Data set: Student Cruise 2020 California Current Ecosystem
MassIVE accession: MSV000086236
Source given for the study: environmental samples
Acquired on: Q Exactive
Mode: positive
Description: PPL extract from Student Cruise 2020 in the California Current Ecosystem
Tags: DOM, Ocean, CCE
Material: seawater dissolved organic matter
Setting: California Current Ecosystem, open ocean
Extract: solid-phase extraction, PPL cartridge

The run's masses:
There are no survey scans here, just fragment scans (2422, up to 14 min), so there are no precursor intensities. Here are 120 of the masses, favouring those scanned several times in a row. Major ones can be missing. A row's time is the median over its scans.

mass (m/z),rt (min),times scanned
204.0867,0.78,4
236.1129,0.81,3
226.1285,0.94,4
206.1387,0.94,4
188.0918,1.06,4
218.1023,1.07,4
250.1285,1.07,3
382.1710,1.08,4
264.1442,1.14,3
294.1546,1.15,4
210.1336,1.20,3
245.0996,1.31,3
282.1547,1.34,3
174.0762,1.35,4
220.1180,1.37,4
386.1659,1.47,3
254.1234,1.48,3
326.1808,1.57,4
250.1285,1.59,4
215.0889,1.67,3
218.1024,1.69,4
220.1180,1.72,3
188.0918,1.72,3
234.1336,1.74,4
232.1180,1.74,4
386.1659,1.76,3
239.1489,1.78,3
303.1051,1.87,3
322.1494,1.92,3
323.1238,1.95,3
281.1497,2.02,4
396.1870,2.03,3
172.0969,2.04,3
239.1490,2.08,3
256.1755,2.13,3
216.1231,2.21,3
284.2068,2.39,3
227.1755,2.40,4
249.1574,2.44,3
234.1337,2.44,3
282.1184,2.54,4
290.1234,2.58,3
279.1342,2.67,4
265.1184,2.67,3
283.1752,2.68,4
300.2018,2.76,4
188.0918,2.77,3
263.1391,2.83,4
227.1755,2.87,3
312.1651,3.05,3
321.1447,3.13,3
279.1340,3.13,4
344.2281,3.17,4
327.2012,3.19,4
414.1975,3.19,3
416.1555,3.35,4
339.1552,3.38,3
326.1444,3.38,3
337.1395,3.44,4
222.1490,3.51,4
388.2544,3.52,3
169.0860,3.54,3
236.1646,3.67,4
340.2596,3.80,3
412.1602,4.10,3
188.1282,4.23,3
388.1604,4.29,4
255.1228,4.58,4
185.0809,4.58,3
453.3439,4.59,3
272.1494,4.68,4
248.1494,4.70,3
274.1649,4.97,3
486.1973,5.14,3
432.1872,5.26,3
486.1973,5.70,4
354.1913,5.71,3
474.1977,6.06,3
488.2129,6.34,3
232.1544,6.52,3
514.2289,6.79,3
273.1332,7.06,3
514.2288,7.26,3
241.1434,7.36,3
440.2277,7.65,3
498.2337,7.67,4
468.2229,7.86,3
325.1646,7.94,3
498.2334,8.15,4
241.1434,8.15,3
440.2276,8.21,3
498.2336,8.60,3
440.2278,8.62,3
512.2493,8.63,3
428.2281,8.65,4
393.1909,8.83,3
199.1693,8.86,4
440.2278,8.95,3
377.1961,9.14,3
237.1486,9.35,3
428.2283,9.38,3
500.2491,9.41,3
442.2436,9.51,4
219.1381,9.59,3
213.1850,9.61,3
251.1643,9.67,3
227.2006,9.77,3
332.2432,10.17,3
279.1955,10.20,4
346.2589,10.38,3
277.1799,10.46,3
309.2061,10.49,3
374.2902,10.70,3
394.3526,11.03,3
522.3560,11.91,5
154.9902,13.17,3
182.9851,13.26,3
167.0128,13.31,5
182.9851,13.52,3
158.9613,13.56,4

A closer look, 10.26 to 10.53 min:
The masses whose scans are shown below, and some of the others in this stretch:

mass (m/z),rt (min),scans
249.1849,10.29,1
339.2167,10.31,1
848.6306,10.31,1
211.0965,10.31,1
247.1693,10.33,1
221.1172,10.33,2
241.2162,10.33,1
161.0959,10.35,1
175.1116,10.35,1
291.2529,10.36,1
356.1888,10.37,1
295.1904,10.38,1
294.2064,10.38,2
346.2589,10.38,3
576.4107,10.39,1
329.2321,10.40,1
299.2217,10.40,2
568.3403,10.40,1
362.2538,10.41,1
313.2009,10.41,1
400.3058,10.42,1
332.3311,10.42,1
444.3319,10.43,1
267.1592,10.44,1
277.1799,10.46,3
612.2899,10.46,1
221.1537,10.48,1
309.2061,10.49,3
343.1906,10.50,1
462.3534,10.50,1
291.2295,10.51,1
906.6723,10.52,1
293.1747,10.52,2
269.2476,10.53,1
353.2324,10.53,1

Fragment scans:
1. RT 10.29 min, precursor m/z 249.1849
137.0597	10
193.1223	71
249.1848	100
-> [M+H]+ of C16H24O2, probably 3',5'-Bis(tert-butyl)-4'-hydroxyacetophenone, CC(=O)c1cc(C(C)(C)C)c(O)c(C(C)(C)C)c1.
Assigned peaks: 137.0597 = C8H9O2+; 193.1223 = C12H17O2+ (piece *c1cc(C(C)=O)cc(C(C)(C)C)c1O); 249.1848 = precursor
Candidates for C16H24O2 [M+H]+, with the chance of each: 3',5'-Bis(tert-butyl)-4'-hydroxyacetophenone, CC(=O)c1cc(C(C)(C)C)c(O)c(C(C)(C)C)c1: 0.86; 1-(3,5-dibutyl-4-hydroxyphenyl)ethanone, CCCCc1cc(C(C)=O)cc(CCCC)c1O: 0.04; other: 0.10

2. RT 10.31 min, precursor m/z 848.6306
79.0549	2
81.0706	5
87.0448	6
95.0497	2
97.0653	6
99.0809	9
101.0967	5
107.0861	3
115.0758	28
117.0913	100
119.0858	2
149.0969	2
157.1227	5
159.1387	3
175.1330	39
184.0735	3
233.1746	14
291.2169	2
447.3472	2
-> [M+NH4]+ of C42H86O15, probably CC(O)COC(C)COC(C)COC(C)COC(C)COC(C)COC(C)COC(C)COC(C)COC(C)COC(C)COC(C)COC(C)COC(C)CO.
Assigned peaks: 81.0706 = C6H9+; 87.0448 = C4H7O2+; 97.0653 = C6H9O+; 99.0809 = C6H11O+; 101.0967 = C6H13O+; 115.0758 = C6H11O2+; 117.0913 = C6H13O2+; 157.1227 = C9H17O2+; 175.1330 = C9H19O3+; 233.1746 = C12H25O4+
Candidates for C42H86O15 [M+NH4]+, with the chance of each: CC(O)COC(C)COC(C)COC(C)COC(C)COC(C)COC(C)COC(C)COC(C)COC(C)COC(C)COC(C)COC(C)COC(C)CO: 0.78; other: 0.22

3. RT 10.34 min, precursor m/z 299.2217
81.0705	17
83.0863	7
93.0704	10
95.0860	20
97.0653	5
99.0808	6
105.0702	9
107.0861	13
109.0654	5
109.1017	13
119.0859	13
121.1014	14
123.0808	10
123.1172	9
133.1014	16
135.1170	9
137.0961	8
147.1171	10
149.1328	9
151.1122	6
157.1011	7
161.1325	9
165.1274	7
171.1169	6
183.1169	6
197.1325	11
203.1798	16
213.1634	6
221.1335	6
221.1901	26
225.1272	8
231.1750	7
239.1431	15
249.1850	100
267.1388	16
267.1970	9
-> Tentatively the lipid FA 16:2;O2 methyl ester (C17H30O4, [M+H]+).
Assigned peaks: 81.0705 = C6H9+; 83.0863 = C6H11+; 93.0704 = C7H9+; 95.0860 = C7H11+; 97.0653 = C6H9O+; 99.0808 = C6H11O+; 105.0702 = C8H9+; 107.0861 = C8H11+; 109.0654 = C7H9O+; 109.1017 = C8H13+; 119.0859 = C9H11+; 121.1014 = C9H13+; 123.0808 = C8H11O+; 123.1172 = C9H15+; 133.1014 = C10H13+; 135.1170 = C10H15+; 137.0961 = C9H13O+; 147.1171 = C11H15+; 149.1328 = C11H17+; 151.1122 = C10H15O+; 157.1011 = C12H13+; 161.1325 = C12H17+; 165.1274 = C11H17O+; 183.1169 = C14H15+; 197.1325 = C15H17+; 203.1798 = C15H23+; 213.1634 = C16H21+; 221.1901 = C15H25O+ (C2H6O3 lost); 231.1750 = C16H23O+; 249.1850 = C16H25O2+; 267.1970 = C16H27O3+ (CH4O lost)

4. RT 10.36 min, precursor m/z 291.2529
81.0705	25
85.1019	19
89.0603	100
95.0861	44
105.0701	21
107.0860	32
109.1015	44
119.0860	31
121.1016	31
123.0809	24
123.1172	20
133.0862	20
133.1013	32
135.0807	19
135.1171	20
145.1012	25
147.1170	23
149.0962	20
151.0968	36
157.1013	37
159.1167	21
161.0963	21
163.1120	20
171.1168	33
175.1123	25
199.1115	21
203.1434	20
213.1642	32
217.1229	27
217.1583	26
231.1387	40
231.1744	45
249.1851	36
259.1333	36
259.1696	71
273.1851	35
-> Tentatively 2-[2-(2-decoxyethoxy)ethoxy]ethanol, CCCCCCCCCCOCCOCCOCCO or a related isomer (C16H34O4, [M+H]+).

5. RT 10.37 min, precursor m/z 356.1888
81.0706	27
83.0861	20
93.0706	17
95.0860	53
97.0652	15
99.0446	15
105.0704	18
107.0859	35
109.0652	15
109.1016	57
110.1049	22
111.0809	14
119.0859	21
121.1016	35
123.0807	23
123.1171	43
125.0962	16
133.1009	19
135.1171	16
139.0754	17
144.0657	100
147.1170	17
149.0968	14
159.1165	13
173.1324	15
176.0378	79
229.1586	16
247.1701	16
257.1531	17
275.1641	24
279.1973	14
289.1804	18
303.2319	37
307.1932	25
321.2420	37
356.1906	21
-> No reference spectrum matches. Formula candidates: C18H30NO4S+ 0.56. Top candidate: [M+H]+ of C18H29NO4S. If C18H30NO4S+: fragments: 289.1804 C18H25O3+, 275.1641 C17H23O3+, 247.1701 C16H23O2+, 229.1586 C16H21O+, 176.0378 C6H10NO3S+, 173.1324 C13H17+, 159.1165 C12H15+, 149.0968 C10H13O+, 147.1170 C11H15+, 144.0657 C6H10NO3+, 139.0754 C8H11O2+, 135.1171 C10H15+, 133.1009 C10H13+, 125.0962 C8H13O+, 123.1171 C9H15+, 123.0807 C8H11O+, 121.1016 C9H13+, 119.0859 C9H11+, 111.0809 C7H11O+, 109.1016 C8H13+, 109.0652 C7H9O+, 107.0859 C8H11+, 105.0704 C8H9+, 99.0446 C5H7O2+, 97.0652 C6H9O+, 95.0860 C7H11+, 93.0706 C7H9+, 83.0861 C6H11+, 81.0706 C6H9+.

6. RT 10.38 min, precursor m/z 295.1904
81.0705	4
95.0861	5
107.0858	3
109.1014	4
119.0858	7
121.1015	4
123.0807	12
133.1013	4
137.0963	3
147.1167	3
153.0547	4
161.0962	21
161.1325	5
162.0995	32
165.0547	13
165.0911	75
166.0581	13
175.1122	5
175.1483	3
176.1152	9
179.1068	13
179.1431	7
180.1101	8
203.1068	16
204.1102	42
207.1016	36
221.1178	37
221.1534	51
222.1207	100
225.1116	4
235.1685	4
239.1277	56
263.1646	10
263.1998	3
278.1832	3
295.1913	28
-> C17H27O4+; most likely C17H26O4 as [M+H]+. No structure assigned.
Assigned peaks: 95.0861 = C7H11+; 109.1014 = C8H13+; 119.0858 = C9H11+; 123.0807 = C8H11O+; 133.1013 = C10H13+; 153.0547 = C8H9O3+; 161.0962 = C11H13O+; 161.1325 = C12H17+; 165.0547 = C9H9O3+; 165.0911 = C10H13O2+; 175.1122 = C12H15O+; 179.1068 = C11H15O2+; 179.1431 = C12H19O+; 207.1016 = C12H15O3+ (C5H12O lost); 221.1178 = C13H17O3+ (C4H10O lost); 221.1534 = C14H21O2+ (C3H6O2 lost); 239.1277 = C13H19O4+ (C4H8 lost); 263.1646 = C16H23O3+ (CH4O lost); 295.1913 = precursor

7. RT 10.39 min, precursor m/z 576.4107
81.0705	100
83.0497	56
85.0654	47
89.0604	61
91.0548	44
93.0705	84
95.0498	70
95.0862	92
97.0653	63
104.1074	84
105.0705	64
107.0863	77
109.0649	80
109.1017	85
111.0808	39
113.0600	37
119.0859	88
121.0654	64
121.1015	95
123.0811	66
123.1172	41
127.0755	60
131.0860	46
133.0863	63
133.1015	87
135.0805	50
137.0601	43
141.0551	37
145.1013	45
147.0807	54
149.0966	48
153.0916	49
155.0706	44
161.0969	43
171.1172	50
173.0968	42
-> Tentative composition C30H58NO9+.
Assigned peaks: 81.0705 = C6H9+; 83.0497 = C5H7O+; 85.0654 = C5H9O+; 89.0604 = C4H9O2+; 91.0548 = C7H7+; 93.0705 = C7H9+; 95.0498 = C6H7O+; 95.0862 = C7H11+; 97.0653 = C6H9O+; 104.1074 = C5H14NO+; 105.0705 = C8H9+; 107.0863 = C8H11+; 109.0649 = C7H9O+; 109.1017 = C8H13+; 111.0808 = C7H11O+; 113.0600 = C6H9O2+; 119.0859 = C9H11+; 121.0654 = C8H9O+; 121.1015 = C9H13+; 123.0811 = C8H11O+; 123.1172 = C9H15+; 127.0755 = C7H11O2+; 131.0860 = C10H11+; 133.0863 = C6H13O3+; 133.1015 = C10H13+; 135.0805 = C9H11O+; 137.0601 = C8H9O2+; 141.0551 = C7H9O3+; 145.1013 = C11H13+; 147.0807 = C10H11O+; 149.0966 = C10H13O+; 153.0916 = C9H13O2+; 155.0706 = C8H11O3+; 161.0969 = C11H13O+; 171.1172 = C13H15+; 173.0968 = C12H13O+

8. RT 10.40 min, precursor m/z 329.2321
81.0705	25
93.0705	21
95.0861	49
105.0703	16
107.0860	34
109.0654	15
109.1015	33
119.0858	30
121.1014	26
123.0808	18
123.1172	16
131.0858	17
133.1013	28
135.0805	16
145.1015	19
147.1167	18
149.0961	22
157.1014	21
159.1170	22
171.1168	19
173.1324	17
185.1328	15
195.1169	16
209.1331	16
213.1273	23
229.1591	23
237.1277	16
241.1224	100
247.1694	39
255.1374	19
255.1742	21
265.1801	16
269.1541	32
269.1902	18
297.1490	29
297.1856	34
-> Tentative composition C18H33O5+. Another ion of the same compound would help confirm this.
Assigned peaks: 81.0705 = C6H9+; 93.0705 = C7H9+; 95.0861 = C7H11+; 105.0703 = C8H9+; 107.0860 = C8H11+; 109.0654 = C7H9O+; 109.1015 = C8H13+; 119.0858 = C9H11+; 121.1014 = C9H13+; 123.0808 = C8H11O+; 123.1172 = C9H15+; 131.0858 = C10H11+; 133.1013 = C10H13+; 135.0805 = C9H11O+; 145.1015 = C11H13+; 147.1167 = C11H15+; 149.0961 = C10H13O+; 157.1014 = C12H13+; 159.1170 = C12H15+; 171.1168 = C13H15+; 173.1324 = C13H17+; 213.1273 = C15H17O+; 229.1591 = C16H21O+; 247.1694 = C16H23O2+; 265.1801 = C16H25O3+

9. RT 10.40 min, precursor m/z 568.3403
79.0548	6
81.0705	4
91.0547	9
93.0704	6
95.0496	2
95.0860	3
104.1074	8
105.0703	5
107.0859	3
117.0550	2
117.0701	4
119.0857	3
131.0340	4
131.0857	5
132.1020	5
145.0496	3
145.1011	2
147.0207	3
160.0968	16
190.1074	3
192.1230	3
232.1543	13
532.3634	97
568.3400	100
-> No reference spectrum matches. No confident formula. By mass alone: 160.0968 C7H14NO3+, 104.1074 C5H14NO+, 93.0704 C7H9+, 91.0547 C7H7+, 79.0548 C6H7+.

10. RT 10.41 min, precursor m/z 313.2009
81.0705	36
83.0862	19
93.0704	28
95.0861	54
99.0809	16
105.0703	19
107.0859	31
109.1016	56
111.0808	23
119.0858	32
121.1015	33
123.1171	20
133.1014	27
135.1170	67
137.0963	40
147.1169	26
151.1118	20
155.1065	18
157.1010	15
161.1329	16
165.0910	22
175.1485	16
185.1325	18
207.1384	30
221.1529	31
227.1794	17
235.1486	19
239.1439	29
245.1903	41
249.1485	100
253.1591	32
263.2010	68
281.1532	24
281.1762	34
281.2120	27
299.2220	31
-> C17H29O5+; most likely C17H28O5 as [M+H]+. No structure assigned.
Assigned peaks: 81.0705 = C6H9+; 83.0862 = C6H11+; 93.0704 = C7H9+; 95.0861 = C7H11+; 99.0809 = C6H11O+; 105.0703 = C8H9+; 107.0859 = C8H11+; 109.1016 = C8H13+; 111.0808 = C7H11O+; 119.0858 = C9H11+; 121.1015 = C9H13+; 123.1171 = C9H15+; 133.1014 = C10H13+; 135.1170 = C10H15+; 137.0963 = C9H13O+; 147.1169 = C11H15+; 151.1118 = C10H15O+; 155.1065 = C9H15O2+; 157.1010 = C12H13+; 161.1329 = C12H17+; 165.0910 = C10H13O2+; 175.1485 = C13H19+; 185.1325 = C14H17+; 207.1384 = C13H19O2+; 249.1485 = C15H21O3+; 281.1762 = C16H25O4+ (CH4O lost)

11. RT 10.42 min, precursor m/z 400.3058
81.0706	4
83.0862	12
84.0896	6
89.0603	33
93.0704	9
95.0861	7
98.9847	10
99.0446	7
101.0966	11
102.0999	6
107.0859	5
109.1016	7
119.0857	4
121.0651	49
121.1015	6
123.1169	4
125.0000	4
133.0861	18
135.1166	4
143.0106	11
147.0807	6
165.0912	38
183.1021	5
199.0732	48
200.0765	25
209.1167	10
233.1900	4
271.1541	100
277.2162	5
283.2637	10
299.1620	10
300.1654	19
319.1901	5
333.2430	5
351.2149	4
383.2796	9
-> Tentatively Triton X-45(n=4), CC(C)(C)CC(C)(C)c1ccc(OCCOCCOCCOCCO)cc1 or a related isomer (C22H38O5, [M+NH4]+).
Assigned peaks: 83.0862 = C6H11+; 93.0704 = C7H9+; 95.0861 = C7H11+; 99.0446 = C5H7O2+; 101.0966 = C6H13O+; 107.0859 = C8H11+; 109.1016 = C8H13+; 121.0651 = C8H9O+; 121.1015 = C9H13+; 135.1166 = C10H15+; 147.0807 = C10H11O+; 165.0912 = C10H13O2+; 183.1021 = C10H15O3+; 271.1541 = C14H23O5+; 283.2637 = C18H35O2+; 333.2430 = C21H33O3+; 383.2796 = C22H39O5+ (NH3 lost)
Candidates for C22H38O5 [M+NH4]+, with the chance of each: Triton X-45(n=4), CC(C)(C)CC(C)(C)c1ccc(OCCOCCOCCOCCO)cc1: 0.35; other: 0.65

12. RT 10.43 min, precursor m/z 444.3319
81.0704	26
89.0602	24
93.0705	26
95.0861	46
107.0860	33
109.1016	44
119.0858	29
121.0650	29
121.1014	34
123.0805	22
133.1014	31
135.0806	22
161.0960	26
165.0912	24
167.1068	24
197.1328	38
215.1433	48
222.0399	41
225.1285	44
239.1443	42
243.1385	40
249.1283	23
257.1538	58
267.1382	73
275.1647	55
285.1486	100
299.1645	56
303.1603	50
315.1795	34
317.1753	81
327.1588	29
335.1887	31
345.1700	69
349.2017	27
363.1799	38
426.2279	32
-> The ion is C24H46NO6+. A better scan would help confirm this.

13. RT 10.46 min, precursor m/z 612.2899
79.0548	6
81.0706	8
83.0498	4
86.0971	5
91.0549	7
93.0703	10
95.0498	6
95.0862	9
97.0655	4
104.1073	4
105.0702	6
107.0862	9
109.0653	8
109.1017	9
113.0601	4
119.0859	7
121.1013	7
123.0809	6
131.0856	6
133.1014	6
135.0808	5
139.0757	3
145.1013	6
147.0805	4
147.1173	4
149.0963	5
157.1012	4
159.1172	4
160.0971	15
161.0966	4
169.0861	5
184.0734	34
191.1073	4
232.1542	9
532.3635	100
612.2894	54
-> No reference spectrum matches. No confident formula. By mass alone: 160.0971 C7H14NO3+, 145.1013 C11H13+, 133.1014 C10H13+, 131.0856 C10H11+, 123.0809 C8H11O+, 121.1013 C9H13+, 119.0859 C9H11+, 109.1017 C8H13+, 109.0653 C7H9O+, 107.0862 C8H11+, 105.0702 C8H9+, 95.0862 C7H11+, 95.0498 C6H7O+, 93.0703 C7H9+, 91.0549 C7H7+, 81.0706 C6H9+, 79.0548 C6H7+.

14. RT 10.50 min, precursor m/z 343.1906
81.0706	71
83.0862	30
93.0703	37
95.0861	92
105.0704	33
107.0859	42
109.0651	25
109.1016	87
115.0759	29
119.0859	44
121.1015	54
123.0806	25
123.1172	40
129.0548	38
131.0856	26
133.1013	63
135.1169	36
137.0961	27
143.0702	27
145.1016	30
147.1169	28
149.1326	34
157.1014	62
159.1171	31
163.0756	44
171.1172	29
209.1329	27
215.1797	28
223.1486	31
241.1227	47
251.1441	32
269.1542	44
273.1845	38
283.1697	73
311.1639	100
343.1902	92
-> The ion is C21H27O4+.
Assigned peaks: 81.0706 = C6H9+; 83.0862 = C6H11+; 93.0703 = C7H9+; 95.0861 = C7H11+; 105.0704 = C8H9+; 107.0859 = C8H11+; 109.0651 = C7H9O+; 109.1016 = C8H13+; 115.0759 = C6H11O2+; 119.0859 = C9H11+; 121.1015 = C9H13+; 123.0806 = C8H11O+; 123.1172 = C9H15+; 129.0548 = C6H9O3+; 131.0856 = C10H11+; 133.1013 = C10H13+; 135.1169 = C10H15+; 137.0961 = C9H13O+; 143.0702 = C7H11O3+; 145.1016 = C11H13+; 147.1169 = C11H15+; 149.1326 = C11H17+; 157.1014 = C12H13+; 159.1171 = C12H15+; 163.0756 = C10H11O2+; 171.1172 = C13H15+; 209.1329 = C16H17+; 215.1797 = C16H23+; 223.1486 = C17H19+; 241.1227 = C16H17O2+; 251.1441 = C18H19O+ (C3H8O3 lost); 269.1542 = C18H21O2+ (C3H6O2 lost); 283.1697 = C19H23O2+ (C2H4O2 lost); 343.1902 = precursor

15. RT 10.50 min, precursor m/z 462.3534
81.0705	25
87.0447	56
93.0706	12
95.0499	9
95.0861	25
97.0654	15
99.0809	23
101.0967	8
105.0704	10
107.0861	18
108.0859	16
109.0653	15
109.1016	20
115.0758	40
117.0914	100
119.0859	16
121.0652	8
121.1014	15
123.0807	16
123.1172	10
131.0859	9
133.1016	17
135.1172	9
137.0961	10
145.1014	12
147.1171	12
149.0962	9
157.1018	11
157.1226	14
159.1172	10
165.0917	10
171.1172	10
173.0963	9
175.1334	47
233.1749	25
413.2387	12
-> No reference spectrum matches. No confident formula. By mass alone: 171.1172 C13H15+, 165.0917 C10H13O2+, 159.1172 C12H15+, 157.1226 C9H17O2+, 157.1018 C12H13+, 149.0962 C10H13O+, 147.1171 C11H15+, 145.1014 C11H13+, 137.0961 C9H13O+, 135.1172 C10H15+, 133.1016 C10H13+, 131.0859 C10H11+, 123.1172 C9H15+, 123.0807 C8H11O+, 121.1014 C9H13+, 121.0652 C8H9O+, 119.0859 C9H11+, 117.0914 C6H13O2+, 115.0758 C6H11O2+, 109.1016 C8H13+, 109.0653 C7H9O+, 107.0861 C8H11+, 105.0704 C8H9+, 101.0967 C6H13O+, 99.0809 C6H11O+, 97.0654 C6H9O+, 95.0861 C7H11+, 95.0499 C6H7O+, 93.0706 C7H9+, 87.0447 C4H7O2+, 81.0705 C6H9+.

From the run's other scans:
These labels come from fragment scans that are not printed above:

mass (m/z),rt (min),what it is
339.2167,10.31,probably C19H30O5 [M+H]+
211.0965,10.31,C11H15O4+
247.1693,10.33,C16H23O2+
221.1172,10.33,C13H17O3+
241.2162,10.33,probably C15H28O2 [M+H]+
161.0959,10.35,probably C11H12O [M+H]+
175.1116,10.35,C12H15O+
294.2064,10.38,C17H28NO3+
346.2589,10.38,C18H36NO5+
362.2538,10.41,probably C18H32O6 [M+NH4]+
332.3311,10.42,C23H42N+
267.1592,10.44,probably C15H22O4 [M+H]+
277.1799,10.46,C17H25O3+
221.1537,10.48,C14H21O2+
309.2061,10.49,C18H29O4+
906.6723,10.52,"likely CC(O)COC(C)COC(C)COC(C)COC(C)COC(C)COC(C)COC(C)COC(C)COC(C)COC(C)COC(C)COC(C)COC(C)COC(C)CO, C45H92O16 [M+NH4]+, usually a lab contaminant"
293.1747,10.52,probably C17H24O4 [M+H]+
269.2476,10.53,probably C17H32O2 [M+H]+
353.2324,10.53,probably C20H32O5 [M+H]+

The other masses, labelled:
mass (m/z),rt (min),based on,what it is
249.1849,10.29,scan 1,"likely 3',5'-Bis(tert-butyl)-4'-hydroxyacetophenone, C16H24O2 [M+H]+, usually a lab contaminant"
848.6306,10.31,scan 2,"likely CC(O)COC(C)COC(C)COC(C)COC(C)COC(C)COC(C)COC(C)COC(C)COC(C)COC(C)COC(C)COC(C)COC(C)CO, C42H86O15 [M+NH4]+, usually a lab contaminant"
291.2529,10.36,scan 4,"tentatively 2-[2-(2-decoxyethoxy)ethoxy]ethanol or an isomer, C16H34O4 [M+H]+, usually a lab contaminant"
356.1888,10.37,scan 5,unknown
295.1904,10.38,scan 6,probably C17H26O4 [M+H]+
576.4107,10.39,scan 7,tentatively C30H58NO9+
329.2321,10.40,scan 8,tentatively C18H33O5+
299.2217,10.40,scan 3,"tentatively FA 16:2;O2 methyl ester, C17H30O4 [M+H]+"
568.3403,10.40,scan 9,unknown
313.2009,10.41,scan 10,probably C17H28O5 [M+H]+
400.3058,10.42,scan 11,"tentatively Triton X-45(n=4) or an isomer, C22H38O5 [M+NH4]+, usually a lab contaminant"
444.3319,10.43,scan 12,probably C24H46NO6+
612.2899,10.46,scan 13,unknown
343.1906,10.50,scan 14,C21H27O4+
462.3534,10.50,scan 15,unknown
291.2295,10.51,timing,probably [M+Na]+ of the molecule that gives 269.2476 (C17H32O2)

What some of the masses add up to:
- At 10.53 min, 2 masses probably come from one molecule, C17H32O2: 269.2476 [M+H]+ and 291.2295 [M+Na]+.